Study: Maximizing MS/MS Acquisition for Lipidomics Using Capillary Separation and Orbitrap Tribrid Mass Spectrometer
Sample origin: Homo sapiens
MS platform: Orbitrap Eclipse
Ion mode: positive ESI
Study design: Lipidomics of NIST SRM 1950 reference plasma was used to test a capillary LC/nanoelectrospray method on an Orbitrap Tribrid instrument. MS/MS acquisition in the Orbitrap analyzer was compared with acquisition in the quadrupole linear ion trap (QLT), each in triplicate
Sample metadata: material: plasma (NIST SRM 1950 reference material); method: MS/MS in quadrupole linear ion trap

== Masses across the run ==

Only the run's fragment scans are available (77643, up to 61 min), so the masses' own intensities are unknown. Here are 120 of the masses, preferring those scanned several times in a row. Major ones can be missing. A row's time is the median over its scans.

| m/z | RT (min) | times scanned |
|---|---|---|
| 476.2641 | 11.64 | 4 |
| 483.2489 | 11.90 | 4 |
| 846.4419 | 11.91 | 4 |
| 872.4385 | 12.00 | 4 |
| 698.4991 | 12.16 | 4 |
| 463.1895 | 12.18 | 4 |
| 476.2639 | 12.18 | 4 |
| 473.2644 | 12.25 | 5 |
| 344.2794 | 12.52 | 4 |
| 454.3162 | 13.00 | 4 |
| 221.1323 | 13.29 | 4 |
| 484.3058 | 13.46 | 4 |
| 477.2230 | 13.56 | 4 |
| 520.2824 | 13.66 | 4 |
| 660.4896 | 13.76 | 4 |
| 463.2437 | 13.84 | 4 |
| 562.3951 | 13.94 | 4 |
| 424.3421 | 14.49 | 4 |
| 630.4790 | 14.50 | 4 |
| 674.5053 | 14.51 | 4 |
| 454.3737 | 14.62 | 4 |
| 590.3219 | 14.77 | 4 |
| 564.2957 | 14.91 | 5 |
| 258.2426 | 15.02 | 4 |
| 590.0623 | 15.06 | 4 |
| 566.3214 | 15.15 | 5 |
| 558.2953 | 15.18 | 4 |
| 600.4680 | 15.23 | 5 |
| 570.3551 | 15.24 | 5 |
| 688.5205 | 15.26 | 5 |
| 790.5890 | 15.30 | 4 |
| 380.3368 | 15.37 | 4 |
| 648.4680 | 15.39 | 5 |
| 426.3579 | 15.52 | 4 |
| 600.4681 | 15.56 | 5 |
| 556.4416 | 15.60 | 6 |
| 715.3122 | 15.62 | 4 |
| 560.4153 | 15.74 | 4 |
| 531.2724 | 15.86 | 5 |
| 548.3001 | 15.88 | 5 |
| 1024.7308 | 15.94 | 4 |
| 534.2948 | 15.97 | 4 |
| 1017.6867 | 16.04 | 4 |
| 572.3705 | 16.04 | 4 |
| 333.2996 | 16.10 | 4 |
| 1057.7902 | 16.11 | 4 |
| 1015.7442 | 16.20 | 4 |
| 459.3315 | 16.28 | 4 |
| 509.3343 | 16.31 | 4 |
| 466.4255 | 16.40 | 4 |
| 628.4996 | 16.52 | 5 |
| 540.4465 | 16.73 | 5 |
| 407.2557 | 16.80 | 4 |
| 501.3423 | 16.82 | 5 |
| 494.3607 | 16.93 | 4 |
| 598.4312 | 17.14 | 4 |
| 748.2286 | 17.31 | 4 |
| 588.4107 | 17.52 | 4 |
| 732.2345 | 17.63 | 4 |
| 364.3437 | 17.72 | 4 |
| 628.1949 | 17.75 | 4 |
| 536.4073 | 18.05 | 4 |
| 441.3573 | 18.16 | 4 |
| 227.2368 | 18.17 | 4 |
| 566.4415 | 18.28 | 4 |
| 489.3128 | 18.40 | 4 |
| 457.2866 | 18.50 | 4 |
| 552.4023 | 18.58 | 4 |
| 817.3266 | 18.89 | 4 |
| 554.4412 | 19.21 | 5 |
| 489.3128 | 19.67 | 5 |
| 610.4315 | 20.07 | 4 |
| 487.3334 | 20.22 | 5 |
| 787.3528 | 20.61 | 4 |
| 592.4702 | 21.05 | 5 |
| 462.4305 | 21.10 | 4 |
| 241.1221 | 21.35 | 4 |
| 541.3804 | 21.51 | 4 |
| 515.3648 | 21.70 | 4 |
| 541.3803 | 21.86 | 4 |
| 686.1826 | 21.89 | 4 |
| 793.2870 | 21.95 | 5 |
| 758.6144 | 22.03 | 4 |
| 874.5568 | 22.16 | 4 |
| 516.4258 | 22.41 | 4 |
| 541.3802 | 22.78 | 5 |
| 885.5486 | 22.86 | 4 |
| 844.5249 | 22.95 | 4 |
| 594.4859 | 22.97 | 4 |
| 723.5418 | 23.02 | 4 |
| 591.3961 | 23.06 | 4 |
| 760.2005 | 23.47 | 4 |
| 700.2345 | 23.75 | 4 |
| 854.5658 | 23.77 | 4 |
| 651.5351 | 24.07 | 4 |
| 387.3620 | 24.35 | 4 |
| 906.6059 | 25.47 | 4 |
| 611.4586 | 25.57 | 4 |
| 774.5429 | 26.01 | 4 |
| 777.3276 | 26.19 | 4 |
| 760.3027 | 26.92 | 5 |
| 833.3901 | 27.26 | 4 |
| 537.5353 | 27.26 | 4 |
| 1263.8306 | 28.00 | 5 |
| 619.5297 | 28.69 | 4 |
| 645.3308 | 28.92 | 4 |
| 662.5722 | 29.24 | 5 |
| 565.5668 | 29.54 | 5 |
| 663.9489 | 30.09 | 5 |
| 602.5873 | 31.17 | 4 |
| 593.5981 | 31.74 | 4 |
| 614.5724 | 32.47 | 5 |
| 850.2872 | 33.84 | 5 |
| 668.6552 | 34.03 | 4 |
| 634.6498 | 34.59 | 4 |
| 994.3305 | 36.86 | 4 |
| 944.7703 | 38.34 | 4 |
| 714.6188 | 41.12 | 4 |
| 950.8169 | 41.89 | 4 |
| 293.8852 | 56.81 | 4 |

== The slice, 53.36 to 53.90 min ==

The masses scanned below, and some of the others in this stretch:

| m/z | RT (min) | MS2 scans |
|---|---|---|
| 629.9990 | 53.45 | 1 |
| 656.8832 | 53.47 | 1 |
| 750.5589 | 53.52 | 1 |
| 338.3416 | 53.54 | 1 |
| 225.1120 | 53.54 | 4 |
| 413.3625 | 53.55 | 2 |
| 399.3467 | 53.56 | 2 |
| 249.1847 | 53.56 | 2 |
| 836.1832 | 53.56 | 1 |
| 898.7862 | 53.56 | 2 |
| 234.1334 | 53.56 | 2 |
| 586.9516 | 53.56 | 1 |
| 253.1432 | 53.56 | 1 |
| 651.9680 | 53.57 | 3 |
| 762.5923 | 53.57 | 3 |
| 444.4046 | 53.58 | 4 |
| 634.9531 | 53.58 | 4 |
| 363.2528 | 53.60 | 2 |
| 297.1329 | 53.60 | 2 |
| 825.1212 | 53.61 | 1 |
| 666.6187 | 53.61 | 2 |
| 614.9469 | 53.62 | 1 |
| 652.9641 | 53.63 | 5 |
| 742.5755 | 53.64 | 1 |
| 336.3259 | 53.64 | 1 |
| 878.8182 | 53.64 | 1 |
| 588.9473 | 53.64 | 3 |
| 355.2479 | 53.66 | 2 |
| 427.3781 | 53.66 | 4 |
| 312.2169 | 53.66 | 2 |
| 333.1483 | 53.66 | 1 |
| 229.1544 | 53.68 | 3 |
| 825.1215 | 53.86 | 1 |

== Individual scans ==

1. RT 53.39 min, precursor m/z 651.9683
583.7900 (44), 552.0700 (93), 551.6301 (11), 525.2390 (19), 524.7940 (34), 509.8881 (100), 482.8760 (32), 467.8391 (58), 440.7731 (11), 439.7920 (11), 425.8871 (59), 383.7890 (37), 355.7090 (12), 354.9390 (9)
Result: Likely inorganic or metal-containing ion. (p = 0.65)

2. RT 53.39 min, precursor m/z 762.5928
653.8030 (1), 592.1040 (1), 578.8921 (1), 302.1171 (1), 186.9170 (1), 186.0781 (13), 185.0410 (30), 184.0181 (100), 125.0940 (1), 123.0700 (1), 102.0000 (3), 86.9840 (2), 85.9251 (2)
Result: Tentative composition C42H83NO8P+. What was isolated is the M+2 isotope of that ion.

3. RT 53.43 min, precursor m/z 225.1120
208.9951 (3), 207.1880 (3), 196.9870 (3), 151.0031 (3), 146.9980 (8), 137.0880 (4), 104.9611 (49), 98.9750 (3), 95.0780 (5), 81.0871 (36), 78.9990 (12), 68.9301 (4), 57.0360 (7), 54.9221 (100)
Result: Composition C12H17O4+; not identified further. This scan alone may not settle the call. Some main peaks are unassigned, so the spectrum may be mixed.

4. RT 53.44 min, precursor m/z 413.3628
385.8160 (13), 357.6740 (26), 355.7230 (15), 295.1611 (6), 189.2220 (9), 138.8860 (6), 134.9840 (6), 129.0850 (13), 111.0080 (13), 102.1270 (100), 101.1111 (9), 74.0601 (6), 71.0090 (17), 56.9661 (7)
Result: No confident match or formula.

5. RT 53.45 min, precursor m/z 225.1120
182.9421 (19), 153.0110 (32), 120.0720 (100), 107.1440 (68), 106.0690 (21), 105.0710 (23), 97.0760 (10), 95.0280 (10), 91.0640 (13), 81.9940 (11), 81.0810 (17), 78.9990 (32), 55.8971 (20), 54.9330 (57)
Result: Composition C12H17O4+; not identified further. This scan alone may not settle the call. Some main peaks are unassigned, so the spectrum may be mixed.

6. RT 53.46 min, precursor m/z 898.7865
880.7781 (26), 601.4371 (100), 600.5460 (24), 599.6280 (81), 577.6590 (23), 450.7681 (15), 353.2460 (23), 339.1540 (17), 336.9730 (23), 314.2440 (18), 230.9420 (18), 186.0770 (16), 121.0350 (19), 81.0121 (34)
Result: Tentative composition C57H104NO6+.

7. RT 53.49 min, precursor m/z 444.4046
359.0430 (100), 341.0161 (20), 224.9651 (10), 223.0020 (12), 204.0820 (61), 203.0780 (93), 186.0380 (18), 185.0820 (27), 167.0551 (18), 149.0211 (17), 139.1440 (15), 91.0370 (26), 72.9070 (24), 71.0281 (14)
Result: Tentative composition C26H54NO4+. Some main peaks are unassigned, so the spectrum may be mixed.

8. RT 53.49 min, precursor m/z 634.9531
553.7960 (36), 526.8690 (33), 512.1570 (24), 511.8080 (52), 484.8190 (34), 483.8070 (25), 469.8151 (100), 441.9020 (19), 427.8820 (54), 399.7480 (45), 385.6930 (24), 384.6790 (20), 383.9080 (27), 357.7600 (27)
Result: Likely inorganic or metal-containing ion. (p = 0.65)

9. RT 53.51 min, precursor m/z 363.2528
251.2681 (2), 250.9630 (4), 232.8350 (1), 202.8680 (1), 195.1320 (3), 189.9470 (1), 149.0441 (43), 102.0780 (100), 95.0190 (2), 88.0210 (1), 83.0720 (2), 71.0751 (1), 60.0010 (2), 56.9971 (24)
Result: Tentative composition C22H35O4+. This scan alone may not settle the call. Some main peaks are unassigned, so the spectrum may be mixed.

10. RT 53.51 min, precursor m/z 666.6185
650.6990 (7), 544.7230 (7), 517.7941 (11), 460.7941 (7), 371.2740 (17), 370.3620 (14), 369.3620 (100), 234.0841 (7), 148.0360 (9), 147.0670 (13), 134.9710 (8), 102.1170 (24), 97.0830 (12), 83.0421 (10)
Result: Tentative composition C45H80NO2+. This scan alone may not settle the call.

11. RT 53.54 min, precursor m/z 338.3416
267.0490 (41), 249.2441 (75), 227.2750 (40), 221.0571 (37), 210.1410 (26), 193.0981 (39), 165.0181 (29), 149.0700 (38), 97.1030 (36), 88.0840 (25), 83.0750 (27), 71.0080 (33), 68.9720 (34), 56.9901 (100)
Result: Unknown.

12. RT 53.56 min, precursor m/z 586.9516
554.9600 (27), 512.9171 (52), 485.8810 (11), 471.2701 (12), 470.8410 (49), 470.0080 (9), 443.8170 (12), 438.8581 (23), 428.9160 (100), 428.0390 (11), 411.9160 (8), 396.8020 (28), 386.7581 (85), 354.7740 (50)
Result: Likely inorganic or metal-containing ion. (p = 0.65)

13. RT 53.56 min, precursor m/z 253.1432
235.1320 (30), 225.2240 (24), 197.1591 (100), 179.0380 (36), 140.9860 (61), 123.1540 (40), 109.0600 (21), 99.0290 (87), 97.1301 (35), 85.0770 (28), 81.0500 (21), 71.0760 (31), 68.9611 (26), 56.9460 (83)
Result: Precursor loses H2O to 235.1320.

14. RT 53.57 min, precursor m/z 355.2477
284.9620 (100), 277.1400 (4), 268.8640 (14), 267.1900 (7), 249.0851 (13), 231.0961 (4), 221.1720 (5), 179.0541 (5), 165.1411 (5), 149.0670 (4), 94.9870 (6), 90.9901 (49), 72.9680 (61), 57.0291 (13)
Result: Tentative composition C20H35O5+. Another ion of the same compound would help confirm this. Some main peaks are unassigned, so the spectrum may be mixed.

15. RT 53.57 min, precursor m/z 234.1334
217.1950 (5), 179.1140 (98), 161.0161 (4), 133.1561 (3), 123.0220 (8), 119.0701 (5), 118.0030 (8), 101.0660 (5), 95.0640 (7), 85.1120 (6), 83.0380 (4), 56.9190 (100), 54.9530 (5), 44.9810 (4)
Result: Tentative composition C10H20NO5+. Some main peaks are unassigned, so the spectrum may be mixed.

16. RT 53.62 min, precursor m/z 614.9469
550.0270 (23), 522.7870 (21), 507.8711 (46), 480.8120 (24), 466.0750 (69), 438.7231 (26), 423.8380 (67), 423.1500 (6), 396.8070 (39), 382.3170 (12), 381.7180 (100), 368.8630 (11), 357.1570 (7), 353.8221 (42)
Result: Likely inorganic or metal-containing ion. (p = 0.65)

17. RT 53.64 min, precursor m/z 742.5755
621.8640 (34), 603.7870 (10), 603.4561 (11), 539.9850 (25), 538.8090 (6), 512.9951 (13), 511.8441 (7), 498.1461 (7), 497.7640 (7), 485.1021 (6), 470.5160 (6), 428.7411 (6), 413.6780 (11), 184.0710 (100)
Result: Tentative composition C42H81NO7P+. Some main peaks are unassigned, so the spectrum may be mixed.

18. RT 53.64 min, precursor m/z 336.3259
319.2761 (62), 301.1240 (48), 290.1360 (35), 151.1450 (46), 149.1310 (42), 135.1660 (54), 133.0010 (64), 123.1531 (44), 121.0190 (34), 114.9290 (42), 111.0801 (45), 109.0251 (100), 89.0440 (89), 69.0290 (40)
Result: No confident match or formula.

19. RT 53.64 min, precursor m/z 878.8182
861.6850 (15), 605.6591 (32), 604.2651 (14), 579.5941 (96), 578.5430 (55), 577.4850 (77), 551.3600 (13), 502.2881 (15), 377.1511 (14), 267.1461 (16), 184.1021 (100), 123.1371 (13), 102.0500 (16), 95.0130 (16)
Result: Tentative composition C55H108NO6+. Some main peaks are unassigned, so the spectrum may be mixed.

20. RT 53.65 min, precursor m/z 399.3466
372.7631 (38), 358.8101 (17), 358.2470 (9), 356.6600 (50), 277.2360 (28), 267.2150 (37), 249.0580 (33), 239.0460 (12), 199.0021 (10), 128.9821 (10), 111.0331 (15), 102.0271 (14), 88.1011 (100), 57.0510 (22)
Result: Tentative composition C24H47O4+. Some main peaks are unassigned, so the spectrum may be mixed.

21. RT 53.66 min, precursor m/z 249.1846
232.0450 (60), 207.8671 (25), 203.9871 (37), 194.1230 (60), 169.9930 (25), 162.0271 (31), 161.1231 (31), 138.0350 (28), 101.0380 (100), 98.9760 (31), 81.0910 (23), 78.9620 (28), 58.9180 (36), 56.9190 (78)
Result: Tentative composition C16H25O2+. Some main peaks are unassigned, so the spectrum may be mixed.

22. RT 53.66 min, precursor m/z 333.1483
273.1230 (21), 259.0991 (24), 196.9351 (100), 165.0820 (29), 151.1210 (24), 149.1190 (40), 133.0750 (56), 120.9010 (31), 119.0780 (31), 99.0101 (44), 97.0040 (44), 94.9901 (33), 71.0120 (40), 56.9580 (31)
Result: No annotation.

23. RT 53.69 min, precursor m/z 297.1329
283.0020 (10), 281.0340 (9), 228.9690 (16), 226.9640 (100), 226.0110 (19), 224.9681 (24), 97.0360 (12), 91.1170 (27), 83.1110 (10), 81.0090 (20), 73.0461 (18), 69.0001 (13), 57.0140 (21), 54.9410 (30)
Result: Unknown.

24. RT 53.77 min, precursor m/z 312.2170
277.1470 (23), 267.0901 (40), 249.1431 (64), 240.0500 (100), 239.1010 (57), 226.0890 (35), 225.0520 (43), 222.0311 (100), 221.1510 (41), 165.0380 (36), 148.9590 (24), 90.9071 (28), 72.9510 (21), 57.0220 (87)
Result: Tentative composition C17H30NO4+. Some main peaks are unassigned, so the spectrum may be mixed.

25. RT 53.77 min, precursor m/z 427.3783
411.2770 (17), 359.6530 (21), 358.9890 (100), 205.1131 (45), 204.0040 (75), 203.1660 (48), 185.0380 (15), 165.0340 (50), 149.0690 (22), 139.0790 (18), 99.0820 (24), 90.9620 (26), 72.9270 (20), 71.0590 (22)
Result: Composition C26H51O4+; not identified further. This scan alone may not settle the call. Some main peaks are unassigned, so the spectrum may be mixed.

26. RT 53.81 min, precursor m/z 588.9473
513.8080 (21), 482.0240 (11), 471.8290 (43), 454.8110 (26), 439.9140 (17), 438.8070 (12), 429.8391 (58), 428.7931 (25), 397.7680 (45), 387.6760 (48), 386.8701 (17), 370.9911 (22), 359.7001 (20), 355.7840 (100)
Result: Likely inorganic or metal-containing ion. (p = 0.65)

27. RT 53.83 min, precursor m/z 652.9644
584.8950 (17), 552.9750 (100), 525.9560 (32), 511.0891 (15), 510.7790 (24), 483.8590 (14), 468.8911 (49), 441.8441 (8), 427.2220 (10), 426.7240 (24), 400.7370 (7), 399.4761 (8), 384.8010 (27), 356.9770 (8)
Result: Likely inorganic or metal-containing ion. (p = 0.65)

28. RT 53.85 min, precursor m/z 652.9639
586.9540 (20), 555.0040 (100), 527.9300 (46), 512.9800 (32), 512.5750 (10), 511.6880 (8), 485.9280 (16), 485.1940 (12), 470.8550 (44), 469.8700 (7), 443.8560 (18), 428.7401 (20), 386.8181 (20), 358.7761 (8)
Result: Likely inorganic or metal-containing ion. (p = 0.65)

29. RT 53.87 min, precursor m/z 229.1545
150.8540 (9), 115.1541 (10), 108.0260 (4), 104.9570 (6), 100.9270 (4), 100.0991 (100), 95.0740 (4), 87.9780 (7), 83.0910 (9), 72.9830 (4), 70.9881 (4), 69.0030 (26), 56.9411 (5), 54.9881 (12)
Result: Tentative composition C11H21N2O3+. (p = 0.66)

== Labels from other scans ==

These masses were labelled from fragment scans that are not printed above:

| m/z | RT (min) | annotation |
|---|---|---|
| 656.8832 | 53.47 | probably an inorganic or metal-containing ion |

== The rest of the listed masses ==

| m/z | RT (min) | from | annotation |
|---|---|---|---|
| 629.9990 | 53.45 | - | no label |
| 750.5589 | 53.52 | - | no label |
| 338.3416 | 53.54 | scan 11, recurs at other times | no label (perhaps background, or a peak's tail) |
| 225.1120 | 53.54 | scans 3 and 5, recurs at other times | probably C12H17O4+ (the spectrum may be mixed) (perhaps background, or a peak's tail) |
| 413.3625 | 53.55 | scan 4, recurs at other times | no label (perhaps background, or a peak's tail) |
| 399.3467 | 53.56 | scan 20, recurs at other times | tentatively C24H47O4+ (the spectrum may be mixed) (perhaps background, or a peak's tail) |
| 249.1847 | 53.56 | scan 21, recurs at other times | tentatively C16H25O2+ (the spectrum may be mixed) (perhaps background, or a peak's tail) |
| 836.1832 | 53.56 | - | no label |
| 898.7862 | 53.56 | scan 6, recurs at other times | tentatively C57H104NO6+ (perhaps background, or a peak's tail) |
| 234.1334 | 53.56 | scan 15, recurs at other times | tentatively C10H20NO5+ (the spectrum may be mixed) (perhaps background, or a peak's tail) |
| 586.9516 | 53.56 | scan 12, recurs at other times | probably an inorganic or metal-containing ion (perhaps background, or a peak's tail) |
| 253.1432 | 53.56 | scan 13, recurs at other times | no label (perhaps background, or a peak's tail) |
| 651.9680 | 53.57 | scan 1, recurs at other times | probably an inorganic or metal-containing ion (perhaps background, or a peak's tail) |
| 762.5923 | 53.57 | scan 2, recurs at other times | perhaps an isotope peak of C42H83NO8P+ (perhaps background, or a peak's tail) |
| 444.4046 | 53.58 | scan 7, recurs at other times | tentatively C26H54NO4+ (the spectrum may be mixed) (perhaps background, or a peak's tail) |
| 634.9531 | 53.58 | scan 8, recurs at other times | probably an inorganic or metal-containing ion (perhaps background, or a peak's tail) |
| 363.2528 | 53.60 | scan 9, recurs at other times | tentatively C22H35O4+ (the spectrum may be mixed) (perhaps background, or a peak's tail) |
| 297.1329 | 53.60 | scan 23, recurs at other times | no label (perhaps background, or a peak's tail) |
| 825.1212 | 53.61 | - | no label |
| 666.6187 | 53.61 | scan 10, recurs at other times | tentatively C45H80NO2+ (perhaps background, or a peak's tail) |
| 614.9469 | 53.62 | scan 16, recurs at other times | probably an inorganic or metal-containing ion (perhaps background, or a peak's tail) |
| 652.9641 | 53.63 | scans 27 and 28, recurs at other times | probably an inorganic or metal-containing ion (perhaps background, or a peak's tail) |
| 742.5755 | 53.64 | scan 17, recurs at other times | tentatively C42H81NO7P+ (the spectrum may be mixed) (perhaps background, or a peak's tail) |
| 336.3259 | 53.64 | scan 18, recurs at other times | no label (perhaps background, or a peak's tail) |
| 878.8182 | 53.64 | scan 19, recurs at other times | tentatively C55H108NO6+ (the spectrum may be mixed) (perhaps background, or a peak's tail) |
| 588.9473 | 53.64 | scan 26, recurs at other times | probably an inorganic or metal-containing ion (perhaps background, or a peak's tail) |
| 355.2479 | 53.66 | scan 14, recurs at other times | tentatively C20H35O5+ (the spectrum may be mixed) (perhaps background, or a peak's tail) |
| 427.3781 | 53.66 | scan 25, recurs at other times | probably C26H51O4+ (the spectrum may be mixed) (perhaps background, or a peak's tail) |
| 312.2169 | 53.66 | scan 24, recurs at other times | tentatively C17H30NO4+ (the spectrum may be mixed) (perhaps background, or a peak's tail) |
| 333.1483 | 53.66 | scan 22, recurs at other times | no label (perhaps background, or a peak's tail) |
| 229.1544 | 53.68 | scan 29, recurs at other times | tentatively C11H21N2O3+ (perhaps background, or a peak's tail) |
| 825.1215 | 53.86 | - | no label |